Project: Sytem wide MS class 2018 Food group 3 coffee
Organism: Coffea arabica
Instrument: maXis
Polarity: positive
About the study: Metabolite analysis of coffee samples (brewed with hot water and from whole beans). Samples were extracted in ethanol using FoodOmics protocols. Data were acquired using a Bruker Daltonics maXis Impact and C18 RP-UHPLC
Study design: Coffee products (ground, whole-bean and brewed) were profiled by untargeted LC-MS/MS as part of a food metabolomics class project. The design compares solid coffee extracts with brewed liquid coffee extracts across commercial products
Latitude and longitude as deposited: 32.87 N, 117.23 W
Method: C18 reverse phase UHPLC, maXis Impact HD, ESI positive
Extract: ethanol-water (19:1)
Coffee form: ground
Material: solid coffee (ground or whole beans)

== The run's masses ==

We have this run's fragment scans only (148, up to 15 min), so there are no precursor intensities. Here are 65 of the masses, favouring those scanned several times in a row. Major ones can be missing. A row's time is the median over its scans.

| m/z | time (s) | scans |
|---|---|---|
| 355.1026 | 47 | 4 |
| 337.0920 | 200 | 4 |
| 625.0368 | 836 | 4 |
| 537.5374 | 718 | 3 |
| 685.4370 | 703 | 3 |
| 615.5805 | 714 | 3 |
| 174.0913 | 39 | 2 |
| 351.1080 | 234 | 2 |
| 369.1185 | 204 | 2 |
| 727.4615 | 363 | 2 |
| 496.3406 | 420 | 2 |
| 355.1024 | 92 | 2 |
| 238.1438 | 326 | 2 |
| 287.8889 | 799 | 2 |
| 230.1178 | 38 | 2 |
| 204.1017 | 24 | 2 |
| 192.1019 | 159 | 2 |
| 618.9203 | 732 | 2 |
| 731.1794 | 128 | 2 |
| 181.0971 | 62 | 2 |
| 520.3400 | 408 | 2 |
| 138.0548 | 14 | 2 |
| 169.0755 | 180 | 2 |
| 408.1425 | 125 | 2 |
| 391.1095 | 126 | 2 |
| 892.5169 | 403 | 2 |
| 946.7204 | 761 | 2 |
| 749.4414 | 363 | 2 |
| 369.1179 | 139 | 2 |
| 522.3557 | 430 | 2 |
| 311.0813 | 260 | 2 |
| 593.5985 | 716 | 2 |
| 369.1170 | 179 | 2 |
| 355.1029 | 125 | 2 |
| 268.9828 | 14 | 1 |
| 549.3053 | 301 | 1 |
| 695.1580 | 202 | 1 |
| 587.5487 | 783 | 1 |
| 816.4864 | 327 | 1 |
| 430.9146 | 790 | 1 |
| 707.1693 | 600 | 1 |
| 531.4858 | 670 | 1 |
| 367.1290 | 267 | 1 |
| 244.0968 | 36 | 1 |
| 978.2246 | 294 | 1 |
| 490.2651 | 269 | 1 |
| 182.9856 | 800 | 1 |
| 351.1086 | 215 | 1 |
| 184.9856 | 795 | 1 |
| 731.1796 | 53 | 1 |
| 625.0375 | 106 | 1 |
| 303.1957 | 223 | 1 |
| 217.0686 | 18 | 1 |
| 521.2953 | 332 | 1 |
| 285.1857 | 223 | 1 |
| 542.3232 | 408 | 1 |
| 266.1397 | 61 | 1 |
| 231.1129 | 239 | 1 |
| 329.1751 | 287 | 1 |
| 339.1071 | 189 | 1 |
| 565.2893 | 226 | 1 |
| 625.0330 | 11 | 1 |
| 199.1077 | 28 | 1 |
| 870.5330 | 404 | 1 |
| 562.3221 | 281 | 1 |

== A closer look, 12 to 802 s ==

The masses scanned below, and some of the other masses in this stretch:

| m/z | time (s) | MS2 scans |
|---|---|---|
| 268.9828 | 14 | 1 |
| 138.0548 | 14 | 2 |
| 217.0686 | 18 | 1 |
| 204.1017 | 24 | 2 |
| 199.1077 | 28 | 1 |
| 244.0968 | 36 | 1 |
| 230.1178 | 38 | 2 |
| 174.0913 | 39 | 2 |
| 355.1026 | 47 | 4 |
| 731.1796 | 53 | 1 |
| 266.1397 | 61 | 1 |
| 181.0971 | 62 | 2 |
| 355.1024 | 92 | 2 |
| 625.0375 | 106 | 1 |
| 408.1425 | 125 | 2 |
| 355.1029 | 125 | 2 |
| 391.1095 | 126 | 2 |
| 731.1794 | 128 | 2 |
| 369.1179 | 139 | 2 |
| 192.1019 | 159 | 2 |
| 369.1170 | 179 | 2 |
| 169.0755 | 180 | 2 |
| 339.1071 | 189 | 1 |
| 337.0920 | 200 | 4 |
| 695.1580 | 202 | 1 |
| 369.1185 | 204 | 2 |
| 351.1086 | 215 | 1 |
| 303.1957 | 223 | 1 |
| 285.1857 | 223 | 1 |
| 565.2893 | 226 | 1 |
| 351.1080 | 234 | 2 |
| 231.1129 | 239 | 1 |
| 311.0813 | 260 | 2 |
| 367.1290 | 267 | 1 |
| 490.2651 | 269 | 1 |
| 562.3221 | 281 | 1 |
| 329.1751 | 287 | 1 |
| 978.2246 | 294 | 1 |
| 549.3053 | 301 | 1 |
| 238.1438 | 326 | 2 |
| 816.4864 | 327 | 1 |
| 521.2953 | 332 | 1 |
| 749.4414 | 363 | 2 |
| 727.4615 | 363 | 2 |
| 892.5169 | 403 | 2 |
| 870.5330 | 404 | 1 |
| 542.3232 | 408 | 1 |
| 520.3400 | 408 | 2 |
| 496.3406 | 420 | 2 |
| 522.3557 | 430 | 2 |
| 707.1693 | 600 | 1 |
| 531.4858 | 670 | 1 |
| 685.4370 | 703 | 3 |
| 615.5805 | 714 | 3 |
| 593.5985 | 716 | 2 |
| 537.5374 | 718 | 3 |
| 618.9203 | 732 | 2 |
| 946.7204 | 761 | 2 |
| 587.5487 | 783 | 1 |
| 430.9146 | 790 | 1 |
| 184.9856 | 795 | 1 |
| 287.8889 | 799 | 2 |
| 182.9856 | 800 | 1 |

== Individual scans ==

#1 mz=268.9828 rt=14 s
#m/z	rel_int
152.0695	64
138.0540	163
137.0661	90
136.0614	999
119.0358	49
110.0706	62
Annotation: Formula: undetermined. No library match.

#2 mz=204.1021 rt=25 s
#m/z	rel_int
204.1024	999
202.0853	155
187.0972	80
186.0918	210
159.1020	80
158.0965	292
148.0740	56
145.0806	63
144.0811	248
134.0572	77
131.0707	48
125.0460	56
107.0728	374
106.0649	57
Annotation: Composition C12H14NO2+; not identified further. This scan alone may not settle the call.
Peak formulas, by exact mass: 204.1024 = C12H14NO2+ (precursor) | 186.0918 = C12H12NO+ loss of H2O | 158.0965 = C11H12N+ loss of CH2O2 | 144.0811 = C10H10N+ loss of C2H4O2 | 125.0460 = C6H7NO2+• | 107.0728 = C7H9N+• | 106.0649 = C7H8N+ loss of C5H6O2

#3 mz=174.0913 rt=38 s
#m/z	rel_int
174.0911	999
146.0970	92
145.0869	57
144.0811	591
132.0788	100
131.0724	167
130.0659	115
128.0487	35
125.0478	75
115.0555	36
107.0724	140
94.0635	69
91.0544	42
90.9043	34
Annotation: Composition C11H12NO+; not identified further. This scan alone may not settle the call.
Peak formulas, by exact mass: 174.0911 = C11H12NO+ (precursor) | 146.0970 = C10H12N+ loss of CO | 144.0811 = C10H10N+ loss of CH2O | 131.0724 = C9H9N+• | 128.0487 = C9H6N+ loss of C2H6O | 107.0724 = C7H9N+• | 91.0544 = C7H7+ loss of C4H5NO

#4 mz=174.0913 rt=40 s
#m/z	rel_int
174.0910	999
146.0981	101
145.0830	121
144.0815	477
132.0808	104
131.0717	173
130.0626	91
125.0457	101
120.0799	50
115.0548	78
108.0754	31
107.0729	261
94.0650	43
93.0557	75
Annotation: Composition C11H12NO+; not identified further. This scan alone may not settle the call.

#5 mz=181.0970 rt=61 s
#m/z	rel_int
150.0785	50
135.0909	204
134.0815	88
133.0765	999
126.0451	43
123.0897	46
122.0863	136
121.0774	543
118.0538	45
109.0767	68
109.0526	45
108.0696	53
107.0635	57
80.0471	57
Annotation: Ion formula probably C9H13N2O2+. The call may need more than this one scan.
Peak formulas, by exact mass: 135.0909 = C8H11N2+ loss of CH2O2 | 133.0765 = C8H9N2+ loss of CH4O2 | 109.0767 = C6H9N2+ loss of C3H4O2

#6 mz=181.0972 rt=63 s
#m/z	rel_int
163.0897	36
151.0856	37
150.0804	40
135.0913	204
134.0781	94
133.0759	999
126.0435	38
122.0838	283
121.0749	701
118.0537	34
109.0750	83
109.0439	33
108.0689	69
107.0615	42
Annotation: Ion formula probably C9H13N2O2+. The call may need more than this one scan.
Peak formulas, by exact mass: 135.0913 = C8H11N2+ loss of CH2O2 | 133.0759 = C8H9N2+ loss of CH4O2 | 122.0838 = C7H10N2+• | 121.0749 = C7H9N2+ loss of C2H4O2 | 109.0750 = C6H9N2+ loss of C3H4O2

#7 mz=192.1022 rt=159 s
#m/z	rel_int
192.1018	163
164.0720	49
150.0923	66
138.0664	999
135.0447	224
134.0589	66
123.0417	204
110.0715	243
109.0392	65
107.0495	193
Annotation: Composition C11H14NO2+; not identified further. This scan alone may not settle the call.
Peak formulas, by exact mass: 192.1018 = C11H14NO2+ (precursor) | 138.0664 = C8H10O2+• | 135.0447 = C8H7O2+ loss of C3H7N | 134.0589 = C8H8NO+ loss of C3H6O | 107.0495 = C7H7O+ loss of C4H7NO

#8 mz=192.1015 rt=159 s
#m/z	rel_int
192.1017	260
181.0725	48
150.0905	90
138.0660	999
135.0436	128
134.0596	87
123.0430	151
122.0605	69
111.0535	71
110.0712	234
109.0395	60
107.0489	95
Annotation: Composition C11H14NO2+; not identified further. This scan alone may not settle the call.

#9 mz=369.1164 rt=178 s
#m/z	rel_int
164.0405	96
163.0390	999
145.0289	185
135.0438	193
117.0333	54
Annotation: C17H21O9+; most likely C17H20O9 as [M+H]+. No structure assigned. Likely class: Cinnamic acids and derivatives.
Peak formulas, by exact mass: 163.0390 = C9H7O3+ | 145.0289 = C9H5O2+ | 135.0438 = C8H7O2+ | 117.0333 = C8H5O+

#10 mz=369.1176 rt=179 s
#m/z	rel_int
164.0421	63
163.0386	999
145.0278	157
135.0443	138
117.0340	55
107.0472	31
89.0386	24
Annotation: C17H21O9+; most likely C17H20O9 as [M+H]+. No structure assigned. Likely class: Cinnamic acids and derivatives.
Peak formulas, by exact mass: 163.0386 = C9H7O3+ | 145.0278 = C9H5O2+ | 135.0443 = C8H7O2+ | 117.0340 = C8H5O+

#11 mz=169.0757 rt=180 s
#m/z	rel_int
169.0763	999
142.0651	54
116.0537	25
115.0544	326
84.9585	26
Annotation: Tentatively Norharman, c1ccc2c(c1)[nH]c1cnccc12 (C11H8N2, [M+H]+). Likely class: Indoles and derivatives.
Peak formulas, by exact mass: 169.0763 = C11H9N2+ (precursor) | 142.0651 = C10H8N+ loss of HCN | 115.0544 = C9H7+ loss of C2H2N2
Structure candidates for C11H8N2 [M+H]+, most likely first: 0.57 Norharman, c1ccc2c(c1)[nH]c1cnccc12 | 0.05 5-Carboline, c1ccc2c(c1)[nH]c1ccncc12 | 0.38 something else

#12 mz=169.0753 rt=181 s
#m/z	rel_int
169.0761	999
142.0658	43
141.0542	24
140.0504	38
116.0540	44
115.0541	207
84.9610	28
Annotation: C11H9N2+; most likely C11H8N2 as [M+H]+. No structure assigned. Likely class: Indoles and derivatives. This scan alone may not settle the call.
Peak formulas, by exact mass: 169.0761 = C11H9N2+ (precursor) | 142.0658 = C10H8N+ loss of HCN | 115.0541 = C9H7+ loss of C2H2N2
Structure candidates for C11H8N2 [M+H]+, most likely first: 0.29 Norharman, c1ccc2c(c1)[nH]c1cnccc12 | 0.11 Carboline, c1ccc2c(c1)[nH]c1ncccc12 | 0.04 5-Carboline, c1ccc2c(c1)[nH]c1ccncc12 | 0.56 something else

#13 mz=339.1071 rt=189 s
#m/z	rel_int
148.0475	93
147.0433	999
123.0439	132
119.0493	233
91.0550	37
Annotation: Tentatively O=C(C=Cc1ccc(O)cc1)OC1CC(O)(C(=O)O)CC(O)C1O (C16H18O8, [M+H]+).
Peak formulas, by exact mass: 147.0433 = C9H7O2+ | 123.0439 = C7H7O2+ | 119.0493 = C8H7O+
Structure candidates for C16H18O8 [M+H]+, most likely first: 0.51 O=C(C=Cc1ccc(O)cc1)OC1CC(O)(C(=O)O)CC(O)C1O | 0.12 4-P-Coumaroylquinic acid, O=C(C=Cc1ccc(O)cc1)OC1C(O)CC(O)(C(=O)O)CC1O | 0.37 something else

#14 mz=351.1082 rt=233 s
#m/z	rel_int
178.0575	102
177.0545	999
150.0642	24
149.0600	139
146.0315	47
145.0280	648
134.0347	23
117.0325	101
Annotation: Composition C17H19O8+; not identified further. Likely class: Cinnamic acids and derivatives.
Peak formulas, by exact mass: 177.0545 = C10H9O3+ | 149.0600 = C9H9O2+ | 145.0280 = C9H5O2+ | 117.0325 = C8H5O+

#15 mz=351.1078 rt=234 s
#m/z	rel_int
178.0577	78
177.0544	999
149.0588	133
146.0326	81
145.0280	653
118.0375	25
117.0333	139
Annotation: Composition C17H19O8+; not identified further. Likely class: Cinnamic acids and derivatives.
Peak formulas, by exact mass: 177.0544 = C10H9O3+ | 149.0588 = C9H9O2+ | 145.0280 = C9H5O2+ | 117.0333 = C8H5O+

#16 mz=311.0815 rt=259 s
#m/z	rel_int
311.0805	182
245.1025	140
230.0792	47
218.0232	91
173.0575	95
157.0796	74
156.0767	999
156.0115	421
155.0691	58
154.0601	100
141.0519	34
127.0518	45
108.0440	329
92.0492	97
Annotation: Likely Sulfadimethoxine, COc1cc(NS(=O)(=O)c2ccc(N)cc2)nc(OC)n1 (C12H14N4O4S, [M+H]+). Likely class: Benzene and substituted derivatives.
Peak formulas, by exact mass: 311.0805 = C12H15N4O4S+ (precursor) | 245.1025 = C12H13N4O2+ loss of H2O2S | 218.0232 = C6H8N3O4S+ (*S(=O)(=O)Nc1cc(OC)nc(OC)n1) | 156.0767 = C6H10N3O2+ (*Nc1cc(OC)nc(OC)n1) | 156.0115 = C6H6NO2S+ (*S(=O)(=O)c1ccc(N)cc1) | 155.0691 = C8H11O3+ | 154.0601 = C6H8N3O2+ (*Nc1cc(OC)nc(OC)n1) | 108.0440 = C6H6NO+ | 92.0492 = C6H6N+ (*c1ccc(N)cc1)
Structure candidates for C12H14N4O4S [M+H]+, most likely first: 0.79 Sulfadimethoxine, COc1cc(NS(=O)(=O)c2ccc(N)cc2)nc(OC)n1 | 0.09 sulphamoprine, COc1cc(OC)nc(NS(=O)(=O)c2ccc(N)cc2)n1 | 0.05 Sulfadoxine, COc1ncnc(NS(=O)(=O)c2ccc(N)cc2)c1OC | 0.07 something else

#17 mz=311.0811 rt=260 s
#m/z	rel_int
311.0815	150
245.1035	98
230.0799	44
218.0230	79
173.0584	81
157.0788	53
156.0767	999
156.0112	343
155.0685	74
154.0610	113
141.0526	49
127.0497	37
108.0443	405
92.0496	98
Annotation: Likely Sulfadimethoxine, COc1cc(NS(=O)(=O)c2ccc(N)cc2)nc(OC)n1 (C12H14N4O4S, [M+H]+). Likely class: Benzene and substituted derivatives.
Peak formulas, by exact mass: 311.0815 = C12H15N4O4S+ (precursor) | 245.1035 = C12H13N4O2+ loss of H2O2S | 218.0230 = C6H8N3O4S+ (*S(=O)(=O)Nc1cc(OC)nc(OC)n1) | 156.0767 = C6H10N3O2+ (*Nc1cc(OC)nc(OC)n1) | 156.0112 = C6H6NO2S+ (*S(=O)(=O)c1ccc(N)cc1) | 154.0610 = C6H8N3O2+ (*Nc1cc(OC)nc(OC)n1) | 108.0443 = C6H6NO+ | 92.0496 = C6H6N+ (*c1ccc(N)cc1)
Structure candidates for C12H14N4O4S [M+H]+, most likely first: 0.79 Sulfadimethoxine, COc1cc(NS(=O)(=O)c2ccc(N)cc2)nc(OC)n1 | 0.09 sulphamoprine, COc1cc(OC)nc(NS(=O)(=O)c2ccc(N)cc2)n1 | 0.05 Sulfadoxine, COc1ncnc(NS(=O)(=O)c2ccc(N)cc2)c1OC | 0.07 something else

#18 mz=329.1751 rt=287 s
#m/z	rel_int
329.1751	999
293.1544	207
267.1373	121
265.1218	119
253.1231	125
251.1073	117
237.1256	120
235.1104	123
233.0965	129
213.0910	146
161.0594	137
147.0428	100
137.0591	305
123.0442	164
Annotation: C20H25O4+; most likely C20H24O4 as [M+H]+. No structure assigned.
Peak formulas, by exact mass: 329.1751 = C20H25O4+ (precursor) | 267.1373 = C18H19O2+ loss of C2H6O2 | 265.1218 = C18H17O2+ | 235.1104 = C17H15O+ | 233.0965 = C17H13O+ | 213.0910 = C14H13O2+ | 161.0594 = C10H9O2+ | 147.0428 = C9H7O2+ | 137.0591 = C8H9O2+ | 123.0442 = C7H7O2+

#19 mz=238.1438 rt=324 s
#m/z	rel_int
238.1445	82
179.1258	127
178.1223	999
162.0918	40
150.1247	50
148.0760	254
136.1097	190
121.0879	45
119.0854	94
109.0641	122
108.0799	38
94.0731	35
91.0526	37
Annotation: C13H20NO3+; most likely C13H19NO3 as [M+H]+. No structure assigned.
Peak formulas, by exact mass: 238.1445 = C13H20NO3+ (precursor) | 178.1223 = C11H16NO+ loss of C2H4O2 | 162.0918 = C10H12NO+ loss of C3H8O2 | 148.0760 = C9H10NO+ loss of C4H10O2 | 119.0854 = C9H11+ | 109.0641 = C7H9O+

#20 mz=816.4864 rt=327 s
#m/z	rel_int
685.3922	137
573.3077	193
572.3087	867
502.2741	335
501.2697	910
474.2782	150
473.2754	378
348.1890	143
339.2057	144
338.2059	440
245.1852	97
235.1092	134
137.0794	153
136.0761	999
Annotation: C41H66N7O10+; most likely C41H65N7O10 as [M+H]+. No structure assigned.
Peak formulas, by exact mass: 339.2057 = C21H27N2O2+ | 338.2059 = C17H28N3O4+ | 245.1852 = C12H25N2O3+ | 235.1092 = C15H13N3+• | 136.0761 = C8H10NO+

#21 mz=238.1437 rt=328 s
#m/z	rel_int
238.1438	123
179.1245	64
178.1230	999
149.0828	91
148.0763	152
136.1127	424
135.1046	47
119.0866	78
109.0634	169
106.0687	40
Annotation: C13H20NO3+; most likely C13H19NO3 as [M+H]+. No structure assigned. This scan alone may not settle the call.
Peak formulas, by exact mass: 238.1438 = C13H20NO3+ (precursor) | 178.1230 = C11H16NO+ loss of C2H4O2 | 148.0763 = C9H10NO+ loss of C4H10O2 | 136.1127 = C9H14N+

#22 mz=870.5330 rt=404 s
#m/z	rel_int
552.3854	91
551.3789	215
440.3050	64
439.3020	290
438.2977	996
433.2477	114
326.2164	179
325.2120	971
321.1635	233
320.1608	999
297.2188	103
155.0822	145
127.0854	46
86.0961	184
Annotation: Ion formula probably C45H72N7O10+.
Peak formulas, by exact mass: 297.2188 = C19H27N3+• | 86.0961 = C5H12N+

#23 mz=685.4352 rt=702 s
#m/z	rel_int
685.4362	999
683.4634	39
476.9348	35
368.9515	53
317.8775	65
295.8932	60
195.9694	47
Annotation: Composition C42H63NaO4P+; not identified further. This ion alone may not settle the call.

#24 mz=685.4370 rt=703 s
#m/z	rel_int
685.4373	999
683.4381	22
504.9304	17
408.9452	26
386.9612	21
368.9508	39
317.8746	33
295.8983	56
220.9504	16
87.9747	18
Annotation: Composition C42H63NaO4P+; not identified further. This ion alone may not settle the call.

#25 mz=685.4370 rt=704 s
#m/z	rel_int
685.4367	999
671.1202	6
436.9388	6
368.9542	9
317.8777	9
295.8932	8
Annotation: Composition C42H63NaO4P+; not identified further. This ion alone may not settle the call.

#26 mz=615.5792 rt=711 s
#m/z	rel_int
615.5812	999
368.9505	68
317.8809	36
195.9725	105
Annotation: Reads as inorganic or metal-containing ion. This scan alone may not settle the call.

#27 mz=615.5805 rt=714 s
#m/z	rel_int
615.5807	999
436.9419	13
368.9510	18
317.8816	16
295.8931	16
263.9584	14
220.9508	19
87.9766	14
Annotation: Composition C38H76N2NaO2+; not identified further. This ion alone may not settle the call.

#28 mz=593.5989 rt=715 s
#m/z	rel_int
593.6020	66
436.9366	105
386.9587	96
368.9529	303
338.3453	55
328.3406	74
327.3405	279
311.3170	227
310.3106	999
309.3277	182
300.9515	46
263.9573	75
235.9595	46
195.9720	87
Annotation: Likely CCCCCCCCCCCCCCCCCC(=O)NCCNC(=O)CCCCCCCCCCCCCCCCC or a close isomer (C38H76N2O2, [M+H]+). Likely class: Fatty Acyls.
Peak formulas, by exact mass: 593.6020 = C38H77N2O2+ (precursor) | 310.3106 = C20H40NO+

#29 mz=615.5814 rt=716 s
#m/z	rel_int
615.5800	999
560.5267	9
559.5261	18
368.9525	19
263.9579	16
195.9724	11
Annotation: Appears at about the same time as scan 28, and the two masses fit one molecule, C38H76N2O2, as [M+H]+ there and [M+Na]+ here. So this ion is probably C38H76N2NaO2+.

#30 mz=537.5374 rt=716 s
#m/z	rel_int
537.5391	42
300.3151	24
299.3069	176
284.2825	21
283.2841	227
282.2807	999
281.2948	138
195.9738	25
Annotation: Ion formula probably C34H69N2O2+. This scan alone may not settle the call.

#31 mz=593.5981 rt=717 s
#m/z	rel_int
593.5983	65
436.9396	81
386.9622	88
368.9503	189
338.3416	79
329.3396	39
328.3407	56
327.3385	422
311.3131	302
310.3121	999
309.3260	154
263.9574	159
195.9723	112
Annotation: Composition C38H77N2O2+; not identified further. This scan alone may not settle the call.

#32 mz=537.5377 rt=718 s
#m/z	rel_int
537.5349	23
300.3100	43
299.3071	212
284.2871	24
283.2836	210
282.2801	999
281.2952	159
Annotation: Ion formula probably C34H69N2O2+. This scan alone may not settle the call.

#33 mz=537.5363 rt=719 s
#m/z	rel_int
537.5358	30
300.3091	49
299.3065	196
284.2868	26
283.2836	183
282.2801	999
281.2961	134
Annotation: Ion formula probably C34H69N2O2+. This scan alone may not settle the call.

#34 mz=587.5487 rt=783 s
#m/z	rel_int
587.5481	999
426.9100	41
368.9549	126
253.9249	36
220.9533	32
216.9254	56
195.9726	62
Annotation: Reads as inorganic or metal-containing ion.

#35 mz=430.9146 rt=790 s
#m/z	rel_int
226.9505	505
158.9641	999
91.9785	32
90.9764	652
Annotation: Reads as salt cluster ion.

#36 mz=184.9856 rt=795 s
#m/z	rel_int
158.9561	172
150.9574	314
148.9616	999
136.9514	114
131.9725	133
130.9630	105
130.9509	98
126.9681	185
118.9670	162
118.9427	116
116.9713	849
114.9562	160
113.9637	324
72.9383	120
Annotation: Reads as inorganic or metal-containing ion.

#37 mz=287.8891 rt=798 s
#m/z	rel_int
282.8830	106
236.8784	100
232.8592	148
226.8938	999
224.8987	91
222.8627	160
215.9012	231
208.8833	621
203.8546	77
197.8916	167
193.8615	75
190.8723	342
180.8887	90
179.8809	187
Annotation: Reads as inorganic or metal-containing ion.

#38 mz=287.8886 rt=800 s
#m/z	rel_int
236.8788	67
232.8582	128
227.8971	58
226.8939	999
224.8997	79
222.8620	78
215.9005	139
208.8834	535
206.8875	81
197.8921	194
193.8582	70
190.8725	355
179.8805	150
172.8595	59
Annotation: Reads as inorganic or metal-containing ion.

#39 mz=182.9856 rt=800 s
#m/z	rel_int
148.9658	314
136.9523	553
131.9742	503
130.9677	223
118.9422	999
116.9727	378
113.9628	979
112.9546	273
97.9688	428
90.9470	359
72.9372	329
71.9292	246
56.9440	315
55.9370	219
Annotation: Reads as inorganic or metal-containing ion.

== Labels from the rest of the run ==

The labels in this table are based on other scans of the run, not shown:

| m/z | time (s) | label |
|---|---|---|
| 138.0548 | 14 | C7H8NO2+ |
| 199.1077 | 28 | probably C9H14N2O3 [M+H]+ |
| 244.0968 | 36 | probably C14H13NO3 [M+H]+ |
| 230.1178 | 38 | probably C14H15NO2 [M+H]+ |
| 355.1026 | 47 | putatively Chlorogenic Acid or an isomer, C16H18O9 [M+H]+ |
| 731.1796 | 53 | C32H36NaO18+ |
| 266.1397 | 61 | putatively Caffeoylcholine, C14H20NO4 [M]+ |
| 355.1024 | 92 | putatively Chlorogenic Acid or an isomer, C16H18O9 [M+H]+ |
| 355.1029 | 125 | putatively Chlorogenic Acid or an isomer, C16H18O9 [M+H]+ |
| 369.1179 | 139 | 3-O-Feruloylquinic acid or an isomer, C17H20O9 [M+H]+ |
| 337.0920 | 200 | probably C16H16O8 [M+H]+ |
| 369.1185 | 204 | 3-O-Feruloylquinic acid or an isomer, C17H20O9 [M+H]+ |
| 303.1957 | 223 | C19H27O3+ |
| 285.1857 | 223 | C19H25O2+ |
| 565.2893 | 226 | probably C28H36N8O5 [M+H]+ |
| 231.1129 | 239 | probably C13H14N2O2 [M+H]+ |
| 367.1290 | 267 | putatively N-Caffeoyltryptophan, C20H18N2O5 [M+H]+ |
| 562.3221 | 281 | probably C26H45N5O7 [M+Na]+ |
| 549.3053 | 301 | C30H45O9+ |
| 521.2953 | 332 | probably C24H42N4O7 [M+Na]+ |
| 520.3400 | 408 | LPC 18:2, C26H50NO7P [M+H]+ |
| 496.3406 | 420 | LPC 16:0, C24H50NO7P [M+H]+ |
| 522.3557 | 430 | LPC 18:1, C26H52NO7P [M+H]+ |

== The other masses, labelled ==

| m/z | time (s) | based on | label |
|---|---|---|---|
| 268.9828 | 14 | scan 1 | unknown |
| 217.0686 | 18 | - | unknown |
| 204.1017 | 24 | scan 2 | probably C12H14NO2+ |
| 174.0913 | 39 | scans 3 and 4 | probably C11H12NO+ |
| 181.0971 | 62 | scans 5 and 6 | tentatively C9H13N2O2+ |
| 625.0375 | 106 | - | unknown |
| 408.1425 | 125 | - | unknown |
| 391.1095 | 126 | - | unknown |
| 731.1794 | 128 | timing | probably [2M+Na]+ of the molecule that gives 355.1029 (putatively Chlorogenic Acid or an isomer) |
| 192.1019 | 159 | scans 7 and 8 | probably C11H14NO2+ |
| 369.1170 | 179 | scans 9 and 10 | probably C17H20O9 [M+H]+ |
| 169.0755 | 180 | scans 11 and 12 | tentatively Norharman, C11H8N2 [M+H]+ |
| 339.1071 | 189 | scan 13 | tentatively O=C(C=Cc1ccc(O)cc1)OC1CC(O)(C(=O)O)CC(O)C1O, C16H18O8 [M+H]+ |
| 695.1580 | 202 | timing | probably [2M+Na]+ of the molecule that gives 337.0920 (C16H16O8) |
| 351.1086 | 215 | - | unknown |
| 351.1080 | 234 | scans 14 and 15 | C17H19O8+ |
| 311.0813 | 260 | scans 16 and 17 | likely Sulfadimethoxine, C12H14N4O4S [M+H]+, often an added standard |
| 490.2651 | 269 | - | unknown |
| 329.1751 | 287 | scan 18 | probably C20H24O4 [M+H]+ |
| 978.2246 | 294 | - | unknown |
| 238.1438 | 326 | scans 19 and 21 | probably C13H19NO3 [M+H]+ |
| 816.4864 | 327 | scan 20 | probably C41H65N7O10 [M+H]+ |
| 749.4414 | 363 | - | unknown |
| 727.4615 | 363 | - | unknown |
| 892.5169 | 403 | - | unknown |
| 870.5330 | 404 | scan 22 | tentatively C45H72N7O10+ |
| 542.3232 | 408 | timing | probably [M+Na]+ of the molecule that gives 520.3400 (LPC 18:2) |
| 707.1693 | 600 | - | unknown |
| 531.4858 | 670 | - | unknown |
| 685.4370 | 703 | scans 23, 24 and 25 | probably C42H63NaO4P+ |
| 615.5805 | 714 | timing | probably [M+Na]+ of the molecule that gives 593.5985 (C38H76N2O2), usually a lab contaminant |
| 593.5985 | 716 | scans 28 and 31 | likely CCCCCCCCCCCCCCCCCC(=O)NCCNC(=O)CCCCCCCCCCCCCCCCC or an isomer, C38H76N2O2 [M+H]+, usually a lab contaminant |
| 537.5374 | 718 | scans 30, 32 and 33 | tentatively C34H69N2O2+ |
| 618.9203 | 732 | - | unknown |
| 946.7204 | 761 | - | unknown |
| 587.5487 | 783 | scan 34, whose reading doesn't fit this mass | unknown |
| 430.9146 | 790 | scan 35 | probably a salt cluster ion |
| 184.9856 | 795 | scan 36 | probably an inorganic or metal-containing ion |
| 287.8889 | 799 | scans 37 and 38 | probably an inorganic or metal-containing ion |
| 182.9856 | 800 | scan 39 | probably an inorganic or metal-containing ion |

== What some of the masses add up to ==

- At 125 s, 2 masses probably come from one molecule, putatively Chlorogenic Acid or an isomer (C16H18O9): 355.1029 [M+H]+ and 731.1794 [2M+Na]+.
- At 200 s, 2 masses probably come from one molecule, C16H16O8: 337.0920 [M+H]+ and 695.1580 [2M+Na]+.
- At 408 s, 2 masses probably come from one molecule, LPC 18:2 (C26H50NO7P): 520.3400 [M+H]+ and 542.3232 [M+Na]+.
- At 716 s, 2 masses probably come from one molecule, likely CCCCCCCCCCCCCCCCCC(=O)NCCNC(=O)CCCCCCCCCCCCCCCCC or an isomer (C38H76N2O2), usually a lab contaminant: 593.5985 [M+H]+ and 615.5805 [M+Na]+.